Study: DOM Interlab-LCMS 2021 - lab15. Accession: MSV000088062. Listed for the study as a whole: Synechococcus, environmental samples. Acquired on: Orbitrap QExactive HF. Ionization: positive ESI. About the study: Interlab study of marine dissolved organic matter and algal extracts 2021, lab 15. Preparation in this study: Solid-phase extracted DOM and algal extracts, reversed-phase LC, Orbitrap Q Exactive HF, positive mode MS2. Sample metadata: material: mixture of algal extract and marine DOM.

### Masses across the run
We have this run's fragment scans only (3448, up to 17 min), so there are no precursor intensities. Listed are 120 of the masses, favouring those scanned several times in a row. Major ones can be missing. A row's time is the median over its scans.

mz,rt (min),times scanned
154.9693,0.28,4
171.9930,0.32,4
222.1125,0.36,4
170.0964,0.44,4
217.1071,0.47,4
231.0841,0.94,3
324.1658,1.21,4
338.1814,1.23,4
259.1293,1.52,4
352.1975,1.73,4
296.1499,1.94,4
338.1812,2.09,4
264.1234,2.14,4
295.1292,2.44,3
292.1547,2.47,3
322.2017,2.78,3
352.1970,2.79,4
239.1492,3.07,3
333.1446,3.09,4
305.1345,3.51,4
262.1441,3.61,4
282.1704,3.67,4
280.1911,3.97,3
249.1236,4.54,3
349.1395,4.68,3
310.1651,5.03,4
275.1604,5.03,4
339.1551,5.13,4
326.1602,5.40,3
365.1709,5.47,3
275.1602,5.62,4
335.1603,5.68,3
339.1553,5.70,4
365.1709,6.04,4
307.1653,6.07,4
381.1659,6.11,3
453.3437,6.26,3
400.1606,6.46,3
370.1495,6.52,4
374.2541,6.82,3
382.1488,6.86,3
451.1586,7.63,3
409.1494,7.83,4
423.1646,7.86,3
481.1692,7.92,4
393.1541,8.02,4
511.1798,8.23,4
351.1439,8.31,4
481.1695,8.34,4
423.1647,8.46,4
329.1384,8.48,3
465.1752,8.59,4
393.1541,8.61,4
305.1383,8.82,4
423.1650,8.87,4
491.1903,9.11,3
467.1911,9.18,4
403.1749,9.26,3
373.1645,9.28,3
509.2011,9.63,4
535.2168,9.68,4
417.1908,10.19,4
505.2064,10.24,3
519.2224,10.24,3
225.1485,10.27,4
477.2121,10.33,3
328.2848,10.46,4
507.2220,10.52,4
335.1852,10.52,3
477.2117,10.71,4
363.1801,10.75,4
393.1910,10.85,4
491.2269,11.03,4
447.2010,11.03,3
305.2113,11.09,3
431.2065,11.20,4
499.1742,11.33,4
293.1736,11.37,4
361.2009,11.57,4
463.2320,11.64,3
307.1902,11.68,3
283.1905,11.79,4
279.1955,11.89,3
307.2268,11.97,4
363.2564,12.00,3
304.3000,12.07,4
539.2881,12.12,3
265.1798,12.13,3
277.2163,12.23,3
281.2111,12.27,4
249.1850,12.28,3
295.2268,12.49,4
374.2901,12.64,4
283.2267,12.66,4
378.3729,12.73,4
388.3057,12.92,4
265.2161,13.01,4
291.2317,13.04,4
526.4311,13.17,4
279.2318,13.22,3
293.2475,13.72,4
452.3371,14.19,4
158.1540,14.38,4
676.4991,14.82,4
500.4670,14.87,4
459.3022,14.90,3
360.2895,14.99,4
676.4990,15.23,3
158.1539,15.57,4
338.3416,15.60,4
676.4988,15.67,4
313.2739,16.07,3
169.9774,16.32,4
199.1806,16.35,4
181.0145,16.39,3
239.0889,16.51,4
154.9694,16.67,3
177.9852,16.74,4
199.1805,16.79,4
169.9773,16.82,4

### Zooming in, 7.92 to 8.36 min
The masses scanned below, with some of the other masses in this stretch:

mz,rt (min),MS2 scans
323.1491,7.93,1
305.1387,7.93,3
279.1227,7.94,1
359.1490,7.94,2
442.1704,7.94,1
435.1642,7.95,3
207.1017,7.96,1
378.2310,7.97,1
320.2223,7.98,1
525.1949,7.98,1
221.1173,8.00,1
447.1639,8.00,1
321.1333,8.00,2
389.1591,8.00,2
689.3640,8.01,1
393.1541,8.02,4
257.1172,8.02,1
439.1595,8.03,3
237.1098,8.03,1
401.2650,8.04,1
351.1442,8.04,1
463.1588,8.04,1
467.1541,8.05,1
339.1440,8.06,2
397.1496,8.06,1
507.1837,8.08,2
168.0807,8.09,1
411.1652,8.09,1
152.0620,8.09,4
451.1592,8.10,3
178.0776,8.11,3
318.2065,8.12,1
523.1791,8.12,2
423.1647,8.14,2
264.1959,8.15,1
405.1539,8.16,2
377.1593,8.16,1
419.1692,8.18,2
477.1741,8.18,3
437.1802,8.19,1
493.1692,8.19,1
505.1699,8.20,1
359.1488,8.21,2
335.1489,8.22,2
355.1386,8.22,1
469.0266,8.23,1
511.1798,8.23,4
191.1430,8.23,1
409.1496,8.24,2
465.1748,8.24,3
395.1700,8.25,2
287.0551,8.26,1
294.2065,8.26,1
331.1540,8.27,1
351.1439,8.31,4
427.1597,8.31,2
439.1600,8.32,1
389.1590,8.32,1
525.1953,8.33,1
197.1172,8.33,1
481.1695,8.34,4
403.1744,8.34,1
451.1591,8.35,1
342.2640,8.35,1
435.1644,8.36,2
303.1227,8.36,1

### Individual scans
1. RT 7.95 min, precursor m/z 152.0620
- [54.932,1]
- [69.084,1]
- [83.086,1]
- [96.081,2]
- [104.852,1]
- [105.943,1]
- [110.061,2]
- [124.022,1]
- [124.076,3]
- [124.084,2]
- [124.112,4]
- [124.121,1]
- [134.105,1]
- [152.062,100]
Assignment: Formula: undetermined. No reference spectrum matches.

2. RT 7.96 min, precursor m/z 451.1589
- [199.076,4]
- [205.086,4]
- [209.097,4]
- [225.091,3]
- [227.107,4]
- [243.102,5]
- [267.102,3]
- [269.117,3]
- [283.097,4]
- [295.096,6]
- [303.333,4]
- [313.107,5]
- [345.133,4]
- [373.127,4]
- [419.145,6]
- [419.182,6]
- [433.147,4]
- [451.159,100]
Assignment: Ion formula probably C22H27O10+. This scan alone may not settle the call. Estimated probability 0.79.
Peak formulas, by exact mass:
- 451.159 = C22H27O10+ (precursor)
- 345.133 = C19H21O6+
- 313.107 = C18H17O5+
- 283.097 = C17H15O4+
- 269.117 = C17H17O3+
- 267.102 = C17H15O3+
- 243.102 = C15H15O3+
- 227.107 = C15H15O2+
- 225.091 = C15H13O2+
- 209.097 = C15H13O+
- 205.086 = C12H13O3+
- 199.076 = C13H11O2+

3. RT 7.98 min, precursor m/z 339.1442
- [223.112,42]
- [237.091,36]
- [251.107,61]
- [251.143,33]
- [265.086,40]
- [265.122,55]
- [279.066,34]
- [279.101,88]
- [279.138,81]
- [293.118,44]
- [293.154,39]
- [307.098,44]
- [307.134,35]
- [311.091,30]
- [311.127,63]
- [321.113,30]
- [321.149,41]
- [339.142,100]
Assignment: The ion is C17H23O7+. This ion alone may not settle the call.

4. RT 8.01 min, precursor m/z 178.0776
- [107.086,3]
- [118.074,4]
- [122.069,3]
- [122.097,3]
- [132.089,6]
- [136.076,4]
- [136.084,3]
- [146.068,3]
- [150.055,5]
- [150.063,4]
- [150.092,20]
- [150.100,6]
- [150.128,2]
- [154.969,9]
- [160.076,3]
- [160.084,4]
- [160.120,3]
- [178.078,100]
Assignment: Formula: undetermined. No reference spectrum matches.

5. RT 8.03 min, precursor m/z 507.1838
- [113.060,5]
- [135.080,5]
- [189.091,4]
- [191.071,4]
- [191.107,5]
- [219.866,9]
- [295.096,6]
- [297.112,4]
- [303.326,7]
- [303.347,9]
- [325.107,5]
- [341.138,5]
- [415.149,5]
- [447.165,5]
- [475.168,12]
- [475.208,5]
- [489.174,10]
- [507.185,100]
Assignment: Ion formula probably C23H32NaO11+. This scan alone may not settle the call. Estimated probability 0.79.
Peak formulas, by exact mass:
- 507.185 = C23H32NaO11+ (precursor)
- 489.174 = C23H30NaO10+ loss of H2O
- 341.138 = C18H22NaO5+
- 191.107 = C12H15O2+
- 191.071 = C11H11O3+
- 189.091 = C12H13O2+
- 135.080 = C9H11O+
- 113.060 = C6H9O2+

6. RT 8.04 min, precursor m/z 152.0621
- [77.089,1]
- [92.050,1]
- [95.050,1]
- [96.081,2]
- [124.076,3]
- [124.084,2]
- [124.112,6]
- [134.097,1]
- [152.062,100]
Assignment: Formula: undetermined. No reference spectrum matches.

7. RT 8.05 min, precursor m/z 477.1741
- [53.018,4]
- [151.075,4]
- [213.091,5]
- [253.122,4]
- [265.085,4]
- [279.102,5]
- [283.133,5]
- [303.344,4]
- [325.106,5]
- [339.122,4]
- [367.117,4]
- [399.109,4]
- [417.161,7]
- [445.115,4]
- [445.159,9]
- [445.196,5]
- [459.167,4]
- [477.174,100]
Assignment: Ion formula probably C24H29O10+. This scan alone may not settle the call. Estimated probability 0.76.
Peak formulas, by exact mass:
- 477.174 = C24H29O10+ (precursor)
- 459.167 = C24H27O9+ loss of H2O
- 399.109 = C21H19O8+
- 367.117 = C21H19O6+
- 325.106 = C19H17O5+
- 283.133 = C18H19O3+
- 279.102 = C18H15O3+
- 265.085 = C17H13O3+
- 253.122 = C17H17O2+
- 213.091 = C14H13O2+
- 151.075 = C9H11O2+

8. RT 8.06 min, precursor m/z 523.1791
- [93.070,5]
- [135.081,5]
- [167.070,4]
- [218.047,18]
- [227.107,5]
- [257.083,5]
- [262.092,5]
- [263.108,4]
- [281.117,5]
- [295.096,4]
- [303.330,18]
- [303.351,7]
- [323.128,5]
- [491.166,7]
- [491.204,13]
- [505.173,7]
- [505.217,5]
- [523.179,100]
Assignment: Fragments with one fitting formula: 135.081 C9H11O+, 93.070 C7H9+. Formula: undetermined. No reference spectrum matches.

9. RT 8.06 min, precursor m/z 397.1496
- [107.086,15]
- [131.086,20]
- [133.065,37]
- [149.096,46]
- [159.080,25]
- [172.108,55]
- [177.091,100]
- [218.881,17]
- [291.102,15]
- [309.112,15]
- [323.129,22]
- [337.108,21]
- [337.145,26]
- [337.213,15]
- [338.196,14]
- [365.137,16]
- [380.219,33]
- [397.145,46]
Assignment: Fragments with one fitting formula: 172.108 C7H14N3O2+, 149.096 C10H13O+, 131.086 C10H11+, 107.086 C8H11+. Formula: undetermined. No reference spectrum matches.

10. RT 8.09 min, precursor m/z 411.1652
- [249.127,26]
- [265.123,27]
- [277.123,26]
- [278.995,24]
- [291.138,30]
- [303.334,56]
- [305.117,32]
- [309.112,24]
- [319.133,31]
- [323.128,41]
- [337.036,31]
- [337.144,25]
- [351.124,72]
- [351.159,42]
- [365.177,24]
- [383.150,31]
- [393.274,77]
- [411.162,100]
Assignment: Ion formula probably C20H27O9+. This ion alone may not settle the call.

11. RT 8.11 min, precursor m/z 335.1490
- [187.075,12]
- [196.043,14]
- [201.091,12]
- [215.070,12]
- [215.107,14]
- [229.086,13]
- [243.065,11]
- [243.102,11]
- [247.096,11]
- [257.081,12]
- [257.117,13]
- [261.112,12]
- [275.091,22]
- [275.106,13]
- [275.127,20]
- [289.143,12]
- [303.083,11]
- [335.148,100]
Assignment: The ion is C18H23O6+. Estimated probability 0.99.
Peak formulas, by exact mass:
- 335.148 = C18H23O6+ (precursor)
- 289.143 = C17H21O4+ loss of CH2O2
- 275.127 = C16H19O4+ loss of C2H4O2
- 275.091 = C15H15O5+ loss of C3H8O
- 261.112 = C15H17O4+ loss of C3H6O2
- 257.117 = C16H17O3+ loss of C2H6O3
- 257.081 = C15H13O4+
- 247.096 = C14H15O4+ loss of C4H8O2
- 243.102 = C15H15O3+ loss of C3H8O3
- 229.086 = C14H13O3+
- 215.107 = C14H15O2+
- 215.070 = C13H11O3+
- 201.091 = C13H13O2+
- 187.075 = C12H11O2+

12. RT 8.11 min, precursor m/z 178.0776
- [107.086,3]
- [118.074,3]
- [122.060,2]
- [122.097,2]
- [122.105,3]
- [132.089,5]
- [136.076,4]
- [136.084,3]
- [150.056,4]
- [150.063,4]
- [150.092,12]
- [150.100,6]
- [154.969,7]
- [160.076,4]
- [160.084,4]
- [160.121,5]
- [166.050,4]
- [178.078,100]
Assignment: Formula: undetermined. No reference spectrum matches.

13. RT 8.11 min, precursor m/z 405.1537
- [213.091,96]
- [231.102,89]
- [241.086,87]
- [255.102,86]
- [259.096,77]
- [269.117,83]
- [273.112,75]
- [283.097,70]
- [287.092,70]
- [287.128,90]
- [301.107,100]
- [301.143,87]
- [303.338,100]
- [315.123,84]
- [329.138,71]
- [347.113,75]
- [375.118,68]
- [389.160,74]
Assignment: Ion formula probably C21H25O8+. Estimated probability 0.57.
Peak formulas, by exact mass:
- 347.113 = C18H19O7+ loss of C3H6O
- 329.138 = C19H21O5+ loss of C2H4O3
- 315.123 = C18H19O5+ loss of C3H6O3
- 301.143 = C18H21O4+
- 301.107 = C17H17O5+
- 287.128 = C17H19O4+
- 287.092 = C16H15O5+
- 283.097 = C17H15O4+
- 273.112 = C16H17O4+
- 269.117 = C17H17O3+
- 259.096 = C15H15O4+
- 255.102 = C16H15O3+
- 241.086 = C15H13O3+
- 231.102 = C14H15O3+
- 213.091 = C14H13O2+

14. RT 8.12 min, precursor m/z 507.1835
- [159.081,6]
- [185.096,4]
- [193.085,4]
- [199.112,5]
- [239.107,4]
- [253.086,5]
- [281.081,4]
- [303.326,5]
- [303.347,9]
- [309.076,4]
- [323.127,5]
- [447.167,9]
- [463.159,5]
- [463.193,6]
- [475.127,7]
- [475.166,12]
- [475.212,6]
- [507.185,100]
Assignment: Ion formula probably C23H32NaO11+. Estimated probability 0.81.
Peak formulas, by exact mass:
- 507.185 = C23H32NaO11+ (precursor)
- 463.193 = C22H32NaO9+ loss of CO2
- 447.167 = C23H27O9+
- 323.127 = C18H20NaO4+
- 253.086 = C16H13O3+
- 239.107 = C16H15O2+
- 199.112 = C14H15O+
- 185.096 = C13H13O+
- 159.081 = C11H11O+

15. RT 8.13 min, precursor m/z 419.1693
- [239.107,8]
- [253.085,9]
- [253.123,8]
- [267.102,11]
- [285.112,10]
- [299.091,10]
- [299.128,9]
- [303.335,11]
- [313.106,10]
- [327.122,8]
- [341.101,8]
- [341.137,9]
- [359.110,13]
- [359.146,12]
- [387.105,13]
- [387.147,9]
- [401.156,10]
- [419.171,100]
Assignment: The ion is C22H27O8+. This scan alone may not settle the call. Estimated probability 0.95.
Peak formulas, by exact mass:
- 419.171 = C22H27O8+ (precursor)
- 341.101 = C19H17O6+
- 299.128 = C18H19O4+
- 299.091 = C17H15O5+
- 285.112 = C17H17O4+
- 267.102 = C17H15O3+
- 253.123 = C17H17O2+
- 239.107 = C16H15O2+

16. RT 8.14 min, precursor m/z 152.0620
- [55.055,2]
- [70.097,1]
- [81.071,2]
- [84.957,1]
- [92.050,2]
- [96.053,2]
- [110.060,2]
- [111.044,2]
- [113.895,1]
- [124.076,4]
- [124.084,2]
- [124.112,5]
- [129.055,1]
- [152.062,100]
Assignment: Formula: undetermined. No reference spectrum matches.

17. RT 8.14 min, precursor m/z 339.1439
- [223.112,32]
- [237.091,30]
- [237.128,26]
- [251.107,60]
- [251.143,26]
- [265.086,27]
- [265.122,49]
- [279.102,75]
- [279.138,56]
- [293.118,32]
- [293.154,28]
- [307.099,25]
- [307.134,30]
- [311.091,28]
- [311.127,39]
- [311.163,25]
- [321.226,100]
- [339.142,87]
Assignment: Ion formula probably C17H23O7+. This ion alone may not settle the call.

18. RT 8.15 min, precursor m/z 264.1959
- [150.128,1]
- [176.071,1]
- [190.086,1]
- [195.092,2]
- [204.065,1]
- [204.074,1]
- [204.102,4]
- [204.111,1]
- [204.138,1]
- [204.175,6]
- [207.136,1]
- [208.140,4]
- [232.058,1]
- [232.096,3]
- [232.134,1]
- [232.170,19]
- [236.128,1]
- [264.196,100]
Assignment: C16H26NO2+; most likely C16H25NO2 as [M+H]+. No structure assigned. Estimated probability 0.81.
Peak formulas, by exact mass:
- 264.196 = C16H26NO2+ (precursor)
- 232.170 = C15H22NO+ loss of CH4O
- 204.175 = C14H22N+ loss of C2H4O2
- 204.138 = C13H18NO+ loss of C3H8O
- 150.128 = C10H16N+

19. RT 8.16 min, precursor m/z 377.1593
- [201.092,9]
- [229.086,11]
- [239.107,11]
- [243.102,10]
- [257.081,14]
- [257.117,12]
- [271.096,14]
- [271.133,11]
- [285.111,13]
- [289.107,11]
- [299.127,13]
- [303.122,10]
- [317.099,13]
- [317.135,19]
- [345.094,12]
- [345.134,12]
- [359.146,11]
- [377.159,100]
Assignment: The ion is C20H25O7+. Estimated probability 0.99.
Peak formulas, by exact mass:
- 377.159 = C20H25O7+ (precursor)
- 345.134 = C19H21O6+ loss of CH4O
- 299.127 = C18H19O4+ loss of C2H6O3
- 289.107 = C16H17O5+ loss of C4H8O2
- 271.133 = C17H19O3+
- 257.117 = C16H17O3+
- 257.081 = C15H13O4+
- 243.102 = C15H15O3+
- 239.107 = C16H15O2+
- 229.086 = C14H13O3+
- 201.092 = C13H13O2+

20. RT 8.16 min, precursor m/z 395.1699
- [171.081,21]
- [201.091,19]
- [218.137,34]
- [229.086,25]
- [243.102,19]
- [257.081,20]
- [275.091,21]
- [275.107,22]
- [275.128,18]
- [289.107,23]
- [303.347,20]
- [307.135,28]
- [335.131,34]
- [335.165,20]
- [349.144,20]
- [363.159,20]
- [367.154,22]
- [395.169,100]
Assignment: Ion formula probably C20H27O8+. Estimated probability 0.54.
Peak formulas, by exact mass:
- 395.169 = C20H27O8+ (precursor)
- 289.107 = C16H17O5+
- 275.128 = C16H19O4+
- 275.107 = C19H15O2+
- 275.091 = C15H15O5+
- 243.102 = C15H15O3+
- 229.086 = C14H13O3+
- 201.091 = C13H13O2+
- 171.081 = C12H11O+
Candidates for C20H26O8 [M+H]+, with the chance of each:
- C=C1C(=O)OC2C=C(C)C3(O)OC(C)(CC(OC(=O)C(C)C)C12)C(=O)C3OC, p=10%
- something else, p=90%

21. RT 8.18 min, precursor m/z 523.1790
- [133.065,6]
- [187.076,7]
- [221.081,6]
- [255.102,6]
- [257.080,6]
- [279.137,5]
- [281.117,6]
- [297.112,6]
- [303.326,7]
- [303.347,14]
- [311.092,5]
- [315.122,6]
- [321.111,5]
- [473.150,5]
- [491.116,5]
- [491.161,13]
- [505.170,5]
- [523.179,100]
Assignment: Ion formula probably C23H32NaO12+.

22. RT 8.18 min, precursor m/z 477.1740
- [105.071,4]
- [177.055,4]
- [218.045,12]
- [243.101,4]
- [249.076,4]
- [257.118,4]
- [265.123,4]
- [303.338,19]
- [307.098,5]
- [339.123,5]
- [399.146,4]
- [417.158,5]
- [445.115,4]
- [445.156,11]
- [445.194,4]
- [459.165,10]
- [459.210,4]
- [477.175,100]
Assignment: Ion formula probably C24H29O10+. This scan alone may not settle the call.

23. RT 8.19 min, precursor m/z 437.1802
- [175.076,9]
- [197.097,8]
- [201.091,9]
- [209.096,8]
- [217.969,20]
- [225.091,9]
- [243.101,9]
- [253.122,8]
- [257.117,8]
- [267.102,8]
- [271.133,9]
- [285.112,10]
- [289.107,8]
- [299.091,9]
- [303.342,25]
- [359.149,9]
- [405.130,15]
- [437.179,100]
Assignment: Ion formula probably C22H29O9+. This scan alone may not settle the call. Estimated probability 0.84.
Peak formulas, by exact mass:
- 437.179 = C22H29O9+ (precursor)
- 359.149 = C20H23O6+ loss of C2H6O3
- 289.107 = C16H17O5+
- 285.112 = C17H17O4+
- 271.133 = C17H19O3+
- 257.117 = C16H17O3+
- 253.122 = C17H17O2+
- 243.101 = C15H15O3+
- 225.091 = C15H13O2+
- 209.096 = C15H13O+
- 201.091 = C13H13O2+
- 197.097 = C14H13O+
- 175.076 = C11H11O2+

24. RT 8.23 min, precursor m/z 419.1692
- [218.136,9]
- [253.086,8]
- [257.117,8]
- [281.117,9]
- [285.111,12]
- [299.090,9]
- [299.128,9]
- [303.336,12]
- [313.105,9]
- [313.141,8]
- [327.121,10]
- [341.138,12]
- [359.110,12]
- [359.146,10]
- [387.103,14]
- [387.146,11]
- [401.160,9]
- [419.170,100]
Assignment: C22H27O8+; most likely C22H26O8 as [M+H]+. No structure assigned. This scan alone may not settle the call. Estimated probability 0.80.
Peak formulas, by exact mass:
- 419.170 = C22H27O8+ (precursor)
- 401.160 = C22H25O7+ loss of H2O
- 387.146 = C21H23O7+ loss of CH4O
- 299.128 = C18H19O4+
- 281.117 = C18H17O3+
- 257.117 = C16H17O3+
- 253.086 = C16H13O3+

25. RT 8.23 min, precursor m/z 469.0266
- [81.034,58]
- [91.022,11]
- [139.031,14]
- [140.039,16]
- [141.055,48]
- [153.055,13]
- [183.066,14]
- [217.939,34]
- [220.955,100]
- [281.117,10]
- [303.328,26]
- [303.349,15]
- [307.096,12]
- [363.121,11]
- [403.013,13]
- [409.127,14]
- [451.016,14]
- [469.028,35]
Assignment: Losses from the precursor: H2O to 451.016. Fragments with one fitting formula: 153.055 C8H9O3+, 141.055 C7H9O3+, 81.034 C5H5O+. Formula: undetermined. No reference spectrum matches.

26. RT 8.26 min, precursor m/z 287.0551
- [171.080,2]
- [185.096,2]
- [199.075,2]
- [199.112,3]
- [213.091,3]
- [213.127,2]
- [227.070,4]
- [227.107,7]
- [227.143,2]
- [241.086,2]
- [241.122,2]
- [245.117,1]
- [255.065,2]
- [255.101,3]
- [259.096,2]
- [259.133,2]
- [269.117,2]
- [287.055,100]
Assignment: Formula: undetermined. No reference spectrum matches.

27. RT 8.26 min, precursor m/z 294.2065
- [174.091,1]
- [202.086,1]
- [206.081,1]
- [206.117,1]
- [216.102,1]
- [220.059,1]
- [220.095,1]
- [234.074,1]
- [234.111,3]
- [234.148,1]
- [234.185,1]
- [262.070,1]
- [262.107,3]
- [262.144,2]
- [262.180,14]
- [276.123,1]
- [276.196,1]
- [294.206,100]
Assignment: C17H28NO3+; most likely C17H27NO3 as [M+H]+. No structure assigned. Estimated probability 0.76.
Peak formulas, by exact mass:
- 294.206 = C17H28NO3+ (precursor)
- 276.196 = C17H26NO2+ loss of H2O
- 262.180 = C16H24NO2+ loss of CH4O
- 234.185 = C15H24NO+ loss of C2H4O2
- 234.148 = C14H20NO2+ loss of C3H8O
- 206.117 = C12H16NO2+ loss of C5H12O

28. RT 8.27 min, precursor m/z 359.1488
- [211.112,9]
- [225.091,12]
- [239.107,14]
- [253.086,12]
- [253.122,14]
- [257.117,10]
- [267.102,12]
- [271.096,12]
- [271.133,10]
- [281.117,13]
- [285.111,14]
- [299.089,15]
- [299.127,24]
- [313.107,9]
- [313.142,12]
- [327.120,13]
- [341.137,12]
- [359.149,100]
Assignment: The ion is C20H23O6+. Estimated probability 1.00.
Peak formulas, by exact mass:
- 359.149 = C20H23O6+ (precursor)
- 313.107 = C18H17O5+ loss of C2H6O
- 281.117 = C18H17O3+ loss of C2H6O3
- 271.133 = C17H19O3+ loss of C3H4O3
- 267.102 = C17H15O3+ loss of C3H8O3
- 257.117 = C16H17O3+
- 253.122 = C17H17O2+
- 253.086 = C16H13O3+
- 239.107 = C16H15O2+
- 225.091 = C15H13O2+
- 211.112 = C15H15O+

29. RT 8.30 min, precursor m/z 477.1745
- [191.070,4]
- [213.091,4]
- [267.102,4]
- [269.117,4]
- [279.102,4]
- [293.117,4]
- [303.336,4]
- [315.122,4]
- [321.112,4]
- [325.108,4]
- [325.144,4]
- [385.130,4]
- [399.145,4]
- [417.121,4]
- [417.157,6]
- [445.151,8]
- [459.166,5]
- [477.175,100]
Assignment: Ion formula probably C24H29O10+. Estimated probability 0.81.
Peak formulas, by exact mass:
- 477.175 = C24H29O10+ (precursor)
- 459.166 = C24H27O9+ loss of H2O
- 445.151 = C23H25O9+ loss of CH4O
- 417.157 = C22H25O8+ loss of C2H4O2
- 417.121 = C21H21O9+ loss of C3H8O
- 399.145 = C22H23O7+ loss of C2H6O3
- 385.130 = C21H21O7+ loss of C3H8O3
- 325.144 = C20H21O4+
- 325.108 = C19H17O5+
- 293.117 = C19H17O3+
- 279.102 = C18H15O3+
- 269.117 = C17H17O3+
- 267.102 = C17H15O3+
- 213.091 = C14H13O2+
- 191.070 = C11H11O3+

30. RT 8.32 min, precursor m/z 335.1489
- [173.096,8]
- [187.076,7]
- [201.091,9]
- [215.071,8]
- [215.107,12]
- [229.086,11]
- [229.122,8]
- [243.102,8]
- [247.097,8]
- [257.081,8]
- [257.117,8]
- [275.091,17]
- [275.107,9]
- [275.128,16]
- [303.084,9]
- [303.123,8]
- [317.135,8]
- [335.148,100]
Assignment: The ion is C18H23O6+. Estimated probability 0.99.
Peak formulas, by exact mass:
- 335.148 = C18H23O6+ (precursor)
- 303.123 = C17H19O5+ loss of CH4O
- 275.128 = C16H19O4+ loss of C2H4O2
- 275.091 = C15H15O5+ loss of C3H8O
- 257.117 = C16H17O3+ loss of C2H6O3
- 257.081 = C15H13O4+
- 247.097 = C14H15O4+ loss of C4H8O2
- 243.102 = C15H15O3+ loss of C3H8O3
- 229.122 = C15H17O2+
- 229.086 = C14H13O3+
- 215.107 = C14H15O2+
- 215.071 = C13H11O3+
- 201.091 = C13H13O2+
- 187.076 = C12H11O2+
- 173.096 = C12H13O+

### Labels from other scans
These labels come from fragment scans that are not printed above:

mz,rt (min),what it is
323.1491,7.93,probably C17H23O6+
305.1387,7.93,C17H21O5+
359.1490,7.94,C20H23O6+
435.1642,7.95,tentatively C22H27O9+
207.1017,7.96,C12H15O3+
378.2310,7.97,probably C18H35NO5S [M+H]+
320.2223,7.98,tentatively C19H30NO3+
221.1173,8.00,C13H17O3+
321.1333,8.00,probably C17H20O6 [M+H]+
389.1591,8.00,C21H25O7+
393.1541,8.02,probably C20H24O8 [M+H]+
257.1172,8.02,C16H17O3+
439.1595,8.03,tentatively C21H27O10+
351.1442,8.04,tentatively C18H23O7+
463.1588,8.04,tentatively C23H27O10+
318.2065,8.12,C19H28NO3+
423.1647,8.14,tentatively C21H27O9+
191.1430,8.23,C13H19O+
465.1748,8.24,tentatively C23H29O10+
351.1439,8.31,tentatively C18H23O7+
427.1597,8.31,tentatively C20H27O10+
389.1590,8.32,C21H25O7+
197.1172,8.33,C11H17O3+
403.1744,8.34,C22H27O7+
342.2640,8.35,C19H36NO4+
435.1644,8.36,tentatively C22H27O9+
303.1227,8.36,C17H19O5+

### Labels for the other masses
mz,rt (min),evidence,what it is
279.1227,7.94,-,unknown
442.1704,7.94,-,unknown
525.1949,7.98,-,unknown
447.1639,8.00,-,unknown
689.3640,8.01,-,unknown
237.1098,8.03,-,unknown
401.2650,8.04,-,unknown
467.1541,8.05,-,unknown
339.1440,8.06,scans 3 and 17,probably C17H23O7+
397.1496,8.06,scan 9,unknown
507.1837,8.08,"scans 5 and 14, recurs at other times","tentatively C23H32NaO11+ (perhaps background, or a peak's tail)"
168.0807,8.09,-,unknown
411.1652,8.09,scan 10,tentatively C20H27O9+
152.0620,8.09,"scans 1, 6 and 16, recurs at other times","unknown (perhaps background, or a peak's tail)"
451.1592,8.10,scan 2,tentatively C22H27O10+
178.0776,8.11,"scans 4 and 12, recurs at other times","unknown (perhaps background, or a peak's tail)"
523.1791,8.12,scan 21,tentatively C23H32NaO12+
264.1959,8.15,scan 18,probably C16H25NO2 [M+H]+
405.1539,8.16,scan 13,tentatively C21H25O8+
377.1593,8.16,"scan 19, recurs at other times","C20H25O7+ (perhaps background, or a peak's tail)"
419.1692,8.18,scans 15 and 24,probably C22H26O8 [M+H]+
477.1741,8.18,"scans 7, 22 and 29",tentatively C24H29O10+
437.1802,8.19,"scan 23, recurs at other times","tentatively C22H29O9+ (perhaps background, or a peak's tail)"
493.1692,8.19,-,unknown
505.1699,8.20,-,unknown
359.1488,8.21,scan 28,C20H23O6+
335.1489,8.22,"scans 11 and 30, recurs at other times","C18H23O6+ (perhaps background, or a peak's tail)"
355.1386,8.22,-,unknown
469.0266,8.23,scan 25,unknown
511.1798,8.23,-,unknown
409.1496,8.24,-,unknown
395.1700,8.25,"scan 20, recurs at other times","tentatively C20H27O8+ (perhaps background, or a peak's tail)"
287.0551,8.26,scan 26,unknown
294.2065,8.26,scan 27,probably C17H27NO3 [M+H]+
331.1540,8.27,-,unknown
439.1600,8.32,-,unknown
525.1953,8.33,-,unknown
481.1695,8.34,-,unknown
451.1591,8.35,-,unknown